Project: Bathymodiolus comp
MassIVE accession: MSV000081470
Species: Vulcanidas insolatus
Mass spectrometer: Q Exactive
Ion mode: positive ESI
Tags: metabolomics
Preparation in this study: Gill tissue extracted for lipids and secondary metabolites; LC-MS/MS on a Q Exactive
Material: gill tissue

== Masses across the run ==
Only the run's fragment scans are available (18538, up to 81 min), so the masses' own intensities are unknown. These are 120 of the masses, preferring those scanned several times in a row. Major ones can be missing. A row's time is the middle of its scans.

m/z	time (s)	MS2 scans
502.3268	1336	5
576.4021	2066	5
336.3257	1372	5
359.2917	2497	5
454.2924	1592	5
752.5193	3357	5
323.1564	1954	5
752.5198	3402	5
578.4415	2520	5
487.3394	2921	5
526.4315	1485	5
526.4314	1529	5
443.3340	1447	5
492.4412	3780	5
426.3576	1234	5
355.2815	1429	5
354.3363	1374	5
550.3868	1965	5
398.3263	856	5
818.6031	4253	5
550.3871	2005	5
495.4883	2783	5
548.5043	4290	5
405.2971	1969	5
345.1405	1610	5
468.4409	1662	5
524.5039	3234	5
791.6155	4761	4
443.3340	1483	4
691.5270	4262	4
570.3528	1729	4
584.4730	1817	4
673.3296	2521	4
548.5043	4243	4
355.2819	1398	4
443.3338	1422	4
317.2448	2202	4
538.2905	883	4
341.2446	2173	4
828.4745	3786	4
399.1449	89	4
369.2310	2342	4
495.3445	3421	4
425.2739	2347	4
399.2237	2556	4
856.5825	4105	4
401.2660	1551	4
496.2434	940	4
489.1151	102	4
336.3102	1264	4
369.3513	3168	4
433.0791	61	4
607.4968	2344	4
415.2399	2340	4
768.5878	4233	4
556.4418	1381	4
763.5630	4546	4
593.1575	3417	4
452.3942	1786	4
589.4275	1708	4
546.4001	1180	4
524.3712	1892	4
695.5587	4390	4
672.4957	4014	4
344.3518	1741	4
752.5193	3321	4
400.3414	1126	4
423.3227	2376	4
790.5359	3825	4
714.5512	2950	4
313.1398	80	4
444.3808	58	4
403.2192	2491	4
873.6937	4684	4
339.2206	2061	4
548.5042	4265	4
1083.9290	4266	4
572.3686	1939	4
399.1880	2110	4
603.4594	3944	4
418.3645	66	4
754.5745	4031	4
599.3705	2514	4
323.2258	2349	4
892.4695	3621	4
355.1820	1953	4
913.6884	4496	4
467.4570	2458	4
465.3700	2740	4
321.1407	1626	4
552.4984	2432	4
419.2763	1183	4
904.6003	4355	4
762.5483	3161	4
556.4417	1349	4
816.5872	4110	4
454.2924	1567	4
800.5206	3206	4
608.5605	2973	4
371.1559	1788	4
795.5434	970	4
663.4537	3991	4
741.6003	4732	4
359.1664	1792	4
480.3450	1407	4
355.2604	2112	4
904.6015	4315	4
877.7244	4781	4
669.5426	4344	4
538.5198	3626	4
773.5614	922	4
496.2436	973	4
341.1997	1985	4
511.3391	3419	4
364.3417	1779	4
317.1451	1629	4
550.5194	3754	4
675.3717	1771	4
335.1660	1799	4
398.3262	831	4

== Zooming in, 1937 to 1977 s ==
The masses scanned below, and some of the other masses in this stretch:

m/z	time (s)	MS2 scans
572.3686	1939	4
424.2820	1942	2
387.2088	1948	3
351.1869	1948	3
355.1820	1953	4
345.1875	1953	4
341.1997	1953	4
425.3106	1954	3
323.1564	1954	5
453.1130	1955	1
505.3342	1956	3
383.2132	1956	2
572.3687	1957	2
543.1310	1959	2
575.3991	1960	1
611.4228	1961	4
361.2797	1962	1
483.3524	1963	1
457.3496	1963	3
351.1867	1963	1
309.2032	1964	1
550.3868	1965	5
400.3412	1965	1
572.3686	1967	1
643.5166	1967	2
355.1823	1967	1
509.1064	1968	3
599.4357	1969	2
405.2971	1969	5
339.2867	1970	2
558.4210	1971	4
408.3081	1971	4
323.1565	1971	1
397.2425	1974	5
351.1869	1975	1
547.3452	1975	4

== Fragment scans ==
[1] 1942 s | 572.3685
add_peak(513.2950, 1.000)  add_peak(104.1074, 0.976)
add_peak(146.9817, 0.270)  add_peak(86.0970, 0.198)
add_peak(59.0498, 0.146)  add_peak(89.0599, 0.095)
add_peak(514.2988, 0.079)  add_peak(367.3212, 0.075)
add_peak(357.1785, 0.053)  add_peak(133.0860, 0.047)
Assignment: The ion is C28H56NNaO7P+. Confidence 0.99.
Peak assignments:
59.0498 C3H7O+
86.0970 C5H12N+
104.1074 C5H14NO+
146.9817 C2H5NaO4P+
367.3212 C23H43O3+

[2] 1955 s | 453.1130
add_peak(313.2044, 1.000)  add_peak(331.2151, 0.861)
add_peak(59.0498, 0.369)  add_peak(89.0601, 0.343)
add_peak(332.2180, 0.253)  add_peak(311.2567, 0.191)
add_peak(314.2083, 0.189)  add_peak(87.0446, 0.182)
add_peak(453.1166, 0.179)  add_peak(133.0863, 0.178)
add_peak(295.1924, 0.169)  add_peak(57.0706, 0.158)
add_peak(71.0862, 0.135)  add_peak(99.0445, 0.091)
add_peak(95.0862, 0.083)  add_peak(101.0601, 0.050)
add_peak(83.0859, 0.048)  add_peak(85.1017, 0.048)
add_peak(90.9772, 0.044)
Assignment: Low-mass fragments fit 133.0863 C6H13O3+, 99.0445 C5H7O2+, 95.0862 C7H11+, 89.0601 C4H9O2+, 87.0446 C4H7O2+, 71.0862 C5H11+, 59.0498 C3H7O+, 57.0706 C4H9+. Commonly read as 133.0863 (polyethylene glycol unit), 89.0601 (polyethylene glycol unit), though other structures fit.

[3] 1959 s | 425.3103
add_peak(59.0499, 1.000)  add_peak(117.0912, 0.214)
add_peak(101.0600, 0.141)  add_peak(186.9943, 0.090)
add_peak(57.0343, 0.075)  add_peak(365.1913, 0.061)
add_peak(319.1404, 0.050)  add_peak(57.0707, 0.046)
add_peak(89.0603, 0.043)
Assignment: Likely PPG (7), CC(O)COC(C)COC(C)COC(C)COC(C)COC(C)COC(C)CO (C21H44O8, [M+H]+). Confidence 0.71.
Candidates for C21H44O8 [M+H]+, with the chance of each:
PPG (7), CC(O)COC(C)COC(C)COC(C)COC(C)COC(C)COC(C)CO: 0.71
something else: 0.29
Peak assignments:
57.0343 C3H5O+
57.0707 C4H9+
59.0499 C3H7O+
89.0603 C4H9O2+
101.0600 C5H9O2+
117.0912 C6H13O2+

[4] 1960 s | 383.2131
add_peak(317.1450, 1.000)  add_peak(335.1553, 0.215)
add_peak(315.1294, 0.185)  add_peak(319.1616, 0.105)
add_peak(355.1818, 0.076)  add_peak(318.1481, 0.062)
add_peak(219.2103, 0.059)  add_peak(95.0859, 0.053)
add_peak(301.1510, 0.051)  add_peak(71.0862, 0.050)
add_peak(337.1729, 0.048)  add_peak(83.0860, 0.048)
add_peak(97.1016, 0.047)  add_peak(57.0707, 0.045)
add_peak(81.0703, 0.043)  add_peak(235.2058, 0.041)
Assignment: Low-mass fragments fit 95.0859 C7H11+, 71.0862 C5H11+.

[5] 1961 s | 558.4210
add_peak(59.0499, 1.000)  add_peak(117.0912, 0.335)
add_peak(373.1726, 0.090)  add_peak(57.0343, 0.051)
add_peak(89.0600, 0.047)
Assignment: Tentatively PPG (9), CC(O)COC(C)COC(C)COC(C)COC(C)COC(C)COC(C)COC(C)COC(C)CO (C27H56O10, [M+NH4]+). Confidence 0.57.
Candidates for C27H56O10 [M+NH4]+, with the chance of each:
PPG (9), CC(O)COC(C)COC(C)COC(C)COC(C)COC(C)COC(C)COC(C)COC(C)CO: 0.57
something else: 0.43
Peak assignments:
57.0343 C3H5O+
59.0499 C3H7O+
89.0600 C4H9O2+
117.0912 C6H13O2+

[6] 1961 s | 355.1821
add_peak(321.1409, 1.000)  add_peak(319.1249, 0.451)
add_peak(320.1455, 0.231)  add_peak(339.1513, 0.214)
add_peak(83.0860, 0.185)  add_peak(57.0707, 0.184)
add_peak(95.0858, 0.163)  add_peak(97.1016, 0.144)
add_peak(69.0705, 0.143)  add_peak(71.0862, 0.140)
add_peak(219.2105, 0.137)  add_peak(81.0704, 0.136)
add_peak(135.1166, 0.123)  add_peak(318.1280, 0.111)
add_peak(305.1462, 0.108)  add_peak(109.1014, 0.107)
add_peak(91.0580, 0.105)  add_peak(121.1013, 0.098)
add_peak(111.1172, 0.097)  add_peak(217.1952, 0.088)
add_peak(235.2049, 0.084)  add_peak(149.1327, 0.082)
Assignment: Neutral losses: H2O + NH3 to 320.1455. Low-mass fragments fit 149.1327 C11H17+, 121.1013 C9H13+, 111.1172 C8H15+, 109.1014 C8H13+, 97.1016 C7H13+, 95.0858 C7H11+, 83.0860 C6H11+, 81.0704 C6H9+, 71.0862 C5H11+, 69.0705 C5H9+.

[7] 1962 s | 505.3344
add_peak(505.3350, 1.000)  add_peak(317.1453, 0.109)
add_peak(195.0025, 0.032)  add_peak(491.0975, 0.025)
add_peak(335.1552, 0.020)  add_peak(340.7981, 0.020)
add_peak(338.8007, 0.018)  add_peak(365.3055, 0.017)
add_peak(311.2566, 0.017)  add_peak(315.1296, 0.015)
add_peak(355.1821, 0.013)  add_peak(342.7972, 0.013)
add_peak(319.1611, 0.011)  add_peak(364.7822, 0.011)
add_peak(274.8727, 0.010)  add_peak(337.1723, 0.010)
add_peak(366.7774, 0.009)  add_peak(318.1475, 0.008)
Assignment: The ion is C24H50NaO9+. This ion alone may not settle the call.

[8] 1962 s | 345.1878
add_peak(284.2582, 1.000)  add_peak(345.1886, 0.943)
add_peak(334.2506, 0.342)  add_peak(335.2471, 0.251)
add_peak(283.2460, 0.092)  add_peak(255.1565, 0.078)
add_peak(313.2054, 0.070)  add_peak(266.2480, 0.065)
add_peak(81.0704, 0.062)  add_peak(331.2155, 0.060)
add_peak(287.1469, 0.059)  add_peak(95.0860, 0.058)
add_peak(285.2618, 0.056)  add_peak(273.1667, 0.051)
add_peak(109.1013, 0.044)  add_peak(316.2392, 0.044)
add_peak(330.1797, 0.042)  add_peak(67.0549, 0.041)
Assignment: Low-mass fragments fit 95.0860 C7H11+, 81.0704 C6H9+.

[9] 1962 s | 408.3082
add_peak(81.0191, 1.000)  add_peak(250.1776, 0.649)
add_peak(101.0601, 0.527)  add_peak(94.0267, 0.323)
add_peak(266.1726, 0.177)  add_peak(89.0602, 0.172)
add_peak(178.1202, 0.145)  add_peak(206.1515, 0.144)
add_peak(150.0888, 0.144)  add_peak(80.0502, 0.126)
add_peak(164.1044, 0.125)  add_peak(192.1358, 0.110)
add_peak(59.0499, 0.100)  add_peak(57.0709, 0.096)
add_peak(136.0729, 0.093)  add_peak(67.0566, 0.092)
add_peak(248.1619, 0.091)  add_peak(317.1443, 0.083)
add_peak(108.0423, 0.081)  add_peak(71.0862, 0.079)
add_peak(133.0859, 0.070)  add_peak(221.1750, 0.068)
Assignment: Low-mass fragments fit 133.0859 C6H13O3+, 101.0601 C5H9O2+, 89.0602 C4H9O2+, 80.0502 C5H6N+, 71.0862 C5H11+. Commonly read as 89.0602 (polyethylene glycol unit), though other structures fit.

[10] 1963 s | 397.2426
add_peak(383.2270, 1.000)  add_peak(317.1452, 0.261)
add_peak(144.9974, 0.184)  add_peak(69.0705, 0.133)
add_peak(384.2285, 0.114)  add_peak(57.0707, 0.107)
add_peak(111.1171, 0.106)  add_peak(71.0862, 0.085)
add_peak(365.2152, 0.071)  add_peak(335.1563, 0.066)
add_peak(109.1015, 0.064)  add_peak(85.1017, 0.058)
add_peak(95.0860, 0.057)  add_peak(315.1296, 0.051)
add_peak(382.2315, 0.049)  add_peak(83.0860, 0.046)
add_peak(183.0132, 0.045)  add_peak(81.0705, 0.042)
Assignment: Low-mass fragments fit 111.1171 C8H15+, 109.1015 C8H13+, 95.0860 C7H11+, 85.1017 C6H13+, 71.0862 C5H11+, 69.0705 C5H9+.

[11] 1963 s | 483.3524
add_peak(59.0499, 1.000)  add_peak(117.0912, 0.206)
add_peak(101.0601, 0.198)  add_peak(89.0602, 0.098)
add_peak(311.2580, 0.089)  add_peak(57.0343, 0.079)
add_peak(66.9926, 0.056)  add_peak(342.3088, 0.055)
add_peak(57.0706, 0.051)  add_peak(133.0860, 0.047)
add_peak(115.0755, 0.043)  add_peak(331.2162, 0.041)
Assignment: Likely PPG (8), CC(O)COC(C)COC(C)COC(C)COC(C)COC(C)COC(C)COC(C)CO or a close isomer (C24H50O9, [M+H]+). Confidence 0.88. Class: Organooxygen compounds.
Candidates for C24H50O9 [M+H]+, with the chance of each:
PPG (8), CC(O)COC(C)COC(C)COC(C)COC(C)COC(C)COC(C)COC(C)CO: 0.21
CC(O)COC(C)COC(C)COC(C)COCC(C)OCC(C)OCC(C)OCC(C)O: 0.12
something else: 0.67
Peak assignments:
57.0343 C3H5O+
57.0706 C4H9+
59.0499 C3H7O+
89.0602 C4H9O2+
101.0601 C5H9O2+
115.0755 C6H11O2+
117.0912 C6H13O2+
133.0860 C6H13O3+

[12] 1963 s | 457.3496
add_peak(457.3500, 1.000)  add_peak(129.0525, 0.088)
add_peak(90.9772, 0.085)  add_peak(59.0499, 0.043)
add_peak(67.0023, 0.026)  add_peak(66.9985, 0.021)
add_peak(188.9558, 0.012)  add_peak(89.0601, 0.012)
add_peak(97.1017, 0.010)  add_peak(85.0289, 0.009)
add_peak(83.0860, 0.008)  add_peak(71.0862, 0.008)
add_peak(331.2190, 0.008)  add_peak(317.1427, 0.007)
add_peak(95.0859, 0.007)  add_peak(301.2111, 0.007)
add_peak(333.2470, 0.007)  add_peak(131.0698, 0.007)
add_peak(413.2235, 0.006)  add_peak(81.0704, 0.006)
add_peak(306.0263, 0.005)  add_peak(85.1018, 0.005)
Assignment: Low-mass fragments fit 97.1017 C7H13+, 95.0859 C7H11+, 89.0601 C4H9O2+, 85.1018 C6H13+, 85.0289 C4H5O2+, 83.0860 C6H11+, 81.0704 C6H9+, 71.0862 C5H11+.

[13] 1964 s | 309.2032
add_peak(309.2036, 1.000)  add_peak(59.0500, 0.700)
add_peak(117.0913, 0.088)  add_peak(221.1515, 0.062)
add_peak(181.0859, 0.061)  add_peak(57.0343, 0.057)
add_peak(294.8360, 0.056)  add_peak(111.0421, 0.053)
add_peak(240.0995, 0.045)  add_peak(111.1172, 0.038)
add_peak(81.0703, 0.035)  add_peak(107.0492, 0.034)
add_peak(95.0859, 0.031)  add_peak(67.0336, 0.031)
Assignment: Tentatively 2,2,4-Trimethyl-1,3-pentadienol diisobutyrate, CC(C)C(=O)OCC(C)(C)C(OC(=O)C(C)C)C(C)C (C16H30O4, [M+Na]+). Confidence 0.51.
Candidates for C16H30O4 [M+Na]+, with the chance of each:
2,2,4-Trimethyl-1,3-pentadienol diisobutyrate, CC(C)C(=O)OCC(C)(C)C(OC(=O)C(C)C)C(C)C: 0.51
something else: 0.49
Peak assignments:
57.0343 C3H5O+
59.0500 C3H7O+
81.0703 C6H9+
95.0859 C7H11+
107.0492 C7H7O+
111.0421 C4H8NaO2+ (loss of C12H22O2)
111.1172 C8H15+ (loss of C8H15NaO4)
117.0913 C6H13O2+ (loss of C10H17NaO2)
221.1515 C12H22NaO2+ (loss of C4H8O2)
309.2036 C16H30NaO4+ precursor

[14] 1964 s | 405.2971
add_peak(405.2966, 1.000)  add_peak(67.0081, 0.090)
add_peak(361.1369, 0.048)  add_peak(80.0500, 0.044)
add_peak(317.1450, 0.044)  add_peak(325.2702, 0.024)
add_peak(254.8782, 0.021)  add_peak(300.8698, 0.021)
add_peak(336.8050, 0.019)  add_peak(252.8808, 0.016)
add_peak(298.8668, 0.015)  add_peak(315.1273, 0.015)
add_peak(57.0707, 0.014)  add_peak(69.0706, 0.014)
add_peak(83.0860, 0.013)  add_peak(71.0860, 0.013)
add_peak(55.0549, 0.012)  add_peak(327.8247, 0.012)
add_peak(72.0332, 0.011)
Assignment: The ion is C23H42NaO4+. This ion alone may not settle the call.

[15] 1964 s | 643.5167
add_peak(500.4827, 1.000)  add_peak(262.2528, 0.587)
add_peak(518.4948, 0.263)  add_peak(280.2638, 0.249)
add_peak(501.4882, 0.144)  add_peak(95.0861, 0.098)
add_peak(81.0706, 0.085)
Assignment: [M+H]+ of C36H71N2O5P; a weak lead is CCCCCCCCCC=CCCC=CC(O)C(COP(=O)(O)CCN)NC(=O)CCCCCCCCCCCCCCC or something close to it. Confidence 0.52.
Candidates for C36H71N2O5P [M+H]+, with the chance of each:
CCCCCCCCCC=CCCC=CC(O)C(COP(=O)(O)CCN)NC(=O)CCCCCCCCCCCCCCC: 0.38
something else: 0.62
Peak assignments:
81.0706 C6H9+
95.0861 C7H11+
262.2528 C18H32N+
280.2638 C18H34NO+
500.4827 C34H62NO+
518.4948 C34H64NO2+ (loss of C2H8NO3P)

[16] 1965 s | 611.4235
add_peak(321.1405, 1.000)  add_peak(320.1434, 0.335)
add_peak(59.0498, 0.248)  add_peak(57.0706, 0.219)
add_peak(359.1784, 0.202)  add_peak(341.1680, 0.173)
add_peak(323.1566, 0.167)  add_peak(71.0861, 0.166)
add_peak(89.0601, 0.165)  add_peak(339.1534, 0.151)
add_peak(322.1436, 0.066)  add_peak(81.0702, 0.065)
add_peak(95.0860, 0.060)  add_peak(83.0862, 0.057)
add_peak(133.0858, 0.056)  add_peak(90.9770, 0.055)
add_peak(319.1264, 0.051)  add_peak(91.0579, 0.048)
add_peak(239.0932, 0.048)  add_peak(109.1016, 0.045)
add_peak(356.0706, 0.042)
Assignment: Low-mass fragments fit 95.0860 C7H11+, 89.0601 C4H9O2+, 83.0862 C6H11+, 81.0702 C6H9+, 71.0861 C5H11+, 59.0498 C3H7O+, 57.0706 C4H9+. Commonly read as 89.0601 (polyethylene glycol unit), though other structures fit.

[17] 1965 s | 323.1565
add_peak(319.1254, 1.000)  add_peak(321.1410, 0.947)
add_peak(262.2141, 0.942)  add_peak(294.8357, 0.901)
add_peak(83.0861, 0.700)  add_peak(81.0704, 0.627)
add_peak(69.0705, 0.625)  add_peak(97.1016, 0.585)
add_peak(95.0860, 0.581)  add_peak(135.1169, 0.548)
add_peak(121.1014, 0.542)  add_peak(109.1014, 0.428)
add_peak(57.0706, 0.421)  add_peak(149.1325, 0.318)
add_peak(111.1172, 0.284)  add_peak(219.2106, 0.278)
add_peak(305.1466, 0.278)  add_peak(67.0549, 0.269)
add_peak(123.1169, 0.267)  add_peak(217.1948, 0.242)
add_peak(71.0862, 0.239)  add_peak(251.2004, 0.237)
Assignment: Neutral losses: H2O to 305.1466. Low-mass fragments fit 135.1169 C10H15+, 123.1169 C9H15+, 121.1014 C9H13+, 111.1172 C8H15+, 109.1014 C8H13+, 97.1016 C7H13+, 95.0860 C7H11+, 83.0861 C6H11+, 81.0704 C6H9+, 71.0862 C5H11+, 69.0705 C5H9+, 67.0549 C5H7+.

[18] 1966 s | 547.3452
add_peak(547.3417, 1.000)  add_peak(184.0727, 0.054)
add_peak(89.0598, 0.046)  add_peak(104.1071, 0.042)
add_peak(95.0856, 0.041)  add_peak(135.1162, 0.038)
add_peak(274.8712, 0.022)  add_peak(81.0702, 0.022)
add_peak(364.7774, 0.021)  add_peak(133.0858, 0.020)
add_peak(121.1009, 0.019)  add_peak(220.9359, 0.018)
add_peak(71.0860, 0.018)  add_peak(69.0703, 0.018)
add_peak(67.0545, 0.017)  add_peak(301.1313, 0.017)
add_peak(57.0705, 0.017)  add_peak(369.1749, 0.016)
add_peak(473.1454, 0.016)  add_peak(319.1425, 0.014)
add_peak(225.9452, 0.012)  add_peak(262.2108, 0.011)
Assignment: Low-mass fragments fit 133.0858 C6H13O3+, 104.1071 C5H14NO+, 95.0856 C7H11+, 89.0598 C4H9O2+, 81.0702 C6H9+, 71.0860 C5H11+, 69.0703 C5H9+, 67.0545 C5H7+, 57.0705 C4H9+. Commonly read as 133.0858 (polyethylene glycol unit), 104.1071 (choline), 89.0598 (polyethylene glycol unit), though other structures fit.

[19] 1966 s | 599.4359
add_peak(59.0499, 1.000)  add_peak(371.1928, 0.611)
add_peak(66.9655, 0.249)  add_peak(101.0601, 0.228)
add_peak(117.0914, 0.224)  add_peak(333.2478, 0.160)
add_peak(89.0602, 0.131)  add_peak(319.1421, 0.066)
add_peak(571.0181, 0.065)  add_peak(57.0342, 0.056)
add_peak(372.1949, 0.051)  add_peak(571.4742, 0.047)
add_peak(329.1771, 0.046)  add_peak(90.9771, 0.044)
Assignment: [M+H]+ of C30H62O11; a weak lead is CC(O)COC(C)COC(C)COC(C)COC(C)COCC(C)OCC(C)OCC(C)OCC(C)OCC(C)O or something close to it. Confidence 0.51.
Peak assignments:
57.0342 C3H5O+
59.0499 C3H7O+
89.0602 C4H9O2+
101.0601 C5H9O2+
117.0914 C6H13O2+
371.1928 C15H31O10+

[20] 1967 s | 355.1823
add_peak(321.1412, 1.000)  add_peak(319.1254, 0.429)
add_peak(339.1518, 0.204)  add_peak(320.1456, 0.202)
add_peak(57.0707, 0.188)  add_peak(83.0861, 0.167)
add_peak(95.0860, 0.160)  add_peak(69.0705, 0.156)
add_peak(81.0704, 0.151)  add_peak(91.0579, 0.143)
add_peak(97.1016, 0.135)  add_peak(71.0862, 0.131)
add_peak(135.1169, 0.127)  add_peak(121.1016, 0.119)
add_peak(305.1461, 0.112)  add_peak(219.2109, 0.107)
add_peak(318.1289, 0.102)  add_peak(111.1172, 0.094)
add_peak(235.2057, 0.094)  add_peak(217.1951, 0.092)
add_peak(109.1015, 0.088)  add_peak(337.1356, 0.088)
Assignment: Neutral losses: H2O + NH3 to 320.1456. Low-mass fragments fit 135.1169 C10H15+, 121.1016 C9H13+, 111.1172 C8H15+, 109.1015 C8H13+, 97.1016 C7H13+, 95.0860 C7H11+, 83.0861 C6H11+, 81.0704 C6H9+, 71.0862 C5H11+, 69.0705 C5H9+.

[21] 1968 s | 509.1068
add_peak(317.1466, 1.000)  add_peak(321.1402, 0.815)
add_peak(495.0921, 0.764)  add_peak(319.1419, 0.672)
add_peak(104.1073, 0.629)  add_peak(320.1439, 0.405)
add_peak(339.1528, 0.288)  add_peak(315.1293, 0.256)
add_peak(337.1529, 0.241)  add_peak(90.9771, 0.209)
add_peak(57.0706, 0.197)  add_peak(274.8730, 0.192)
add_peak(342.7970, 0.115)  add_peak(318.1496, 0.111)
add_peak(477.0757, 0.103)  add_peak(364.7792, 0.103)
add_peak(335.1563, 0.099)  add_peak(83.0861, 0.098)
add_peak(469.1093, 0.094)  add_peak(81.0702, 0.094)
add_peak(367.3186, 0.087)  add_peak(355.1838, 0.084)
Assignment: Low-mass fragments fit 104.1073 C5H14NO+, 83.0861 C6H11+, 81.0702 C6H9+. Commonly read as 104.1073 (choline), though other structures fit.

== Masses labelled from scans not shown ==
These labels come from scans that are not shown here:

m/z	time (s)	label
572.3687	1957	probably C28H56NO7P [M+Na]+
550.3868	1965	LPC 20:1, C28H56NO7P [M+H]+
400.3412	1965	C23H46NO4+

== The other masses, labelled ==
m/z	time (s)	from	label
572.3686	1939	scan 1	C28H56NNaO7P+
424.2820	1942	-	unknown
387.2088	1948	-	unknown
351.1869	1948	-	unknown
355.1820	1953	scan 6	unknown
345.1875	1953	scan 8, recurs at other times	unknown (perhaps background, or a peak's tail)
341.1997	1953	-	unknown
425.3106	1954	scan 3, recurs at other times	likely PPG (7), C21H44O8 [M+H]+, usually a lab contaminant (perhaps background, or a peak's tail)
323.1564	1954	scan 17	unknown
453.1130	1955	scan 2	unknown
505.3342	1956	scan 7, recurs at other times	probably C24H50NaO9+ (perhaps background, or a peak's tail)
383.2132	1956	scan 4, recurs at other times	unknown (perhaps background, or a peak's tail)
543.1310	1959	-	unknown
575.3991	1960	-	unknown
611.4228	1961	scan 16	unknown
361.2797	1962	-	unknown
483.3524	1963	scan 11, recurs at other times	likely PPG (8) or an isomer, C24H50O9 [M+H]+, usually a lab contaminant (perhaps background, or a peak's tail)
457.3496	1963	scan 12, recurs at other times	unknown (perhaps background, or a peak's tail)
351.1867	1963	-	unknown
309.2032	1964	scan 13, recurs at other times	tentatively 2,2,4-Trimethyl-1,3-pentadienol diisobutyrate, C16H30O4 [M+Na]+, usually a lab contaminant (perhaps background, or a peak's tail)
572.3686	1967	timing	probably [M+Na]+ of the molecule that gives 550.3868 (LPC 20:1)
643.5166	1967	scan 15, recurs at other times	tentatively CCCCCCCCCC=CCCC=CC(O)C(COP(=O)(O)CCN)NC(=O)CCCCCCCCCCCCCCC or an isomer, C36H71N2O5P [M+H]+ (perhaps background, or a peak's tail)
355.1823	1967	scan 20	unknown
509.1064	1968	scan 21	unknown
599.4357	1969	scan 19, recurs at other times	tentatively CC(O)COC(C)COC(C)COC(C)COC(C)COCC(C)OCC(C)OCC(C)OCC(C)OCC(C)O or an isomer, C30H62O11 [M+H]+, usually a lab contaminant (perhaps background, or a peak's tail)
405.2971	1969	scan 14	probably C23H42NaO4+
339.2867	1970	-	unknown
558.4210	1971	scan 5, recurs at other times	tentatively PPG (9), C27H56O10 [M+NH4]+, usually a lab contaminant (perhaps background, or a peak's tail)
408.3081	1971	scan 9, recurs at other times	unknown (perhaps background, or a peak's tail)
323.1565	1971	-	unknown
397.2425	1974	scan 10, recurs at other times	unknown (perhaps background, or a peak's tail)
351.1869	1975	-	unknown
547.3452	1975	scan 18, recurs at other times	unknown (perhaps background, or a peak's tail)

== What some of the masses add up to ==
- At 1965 s, 2 masses probably come from one molecule, LPC 20:1 (C28H56NO7P): 550.3868 [M+H]+ and 572.3686 [M+Na]+.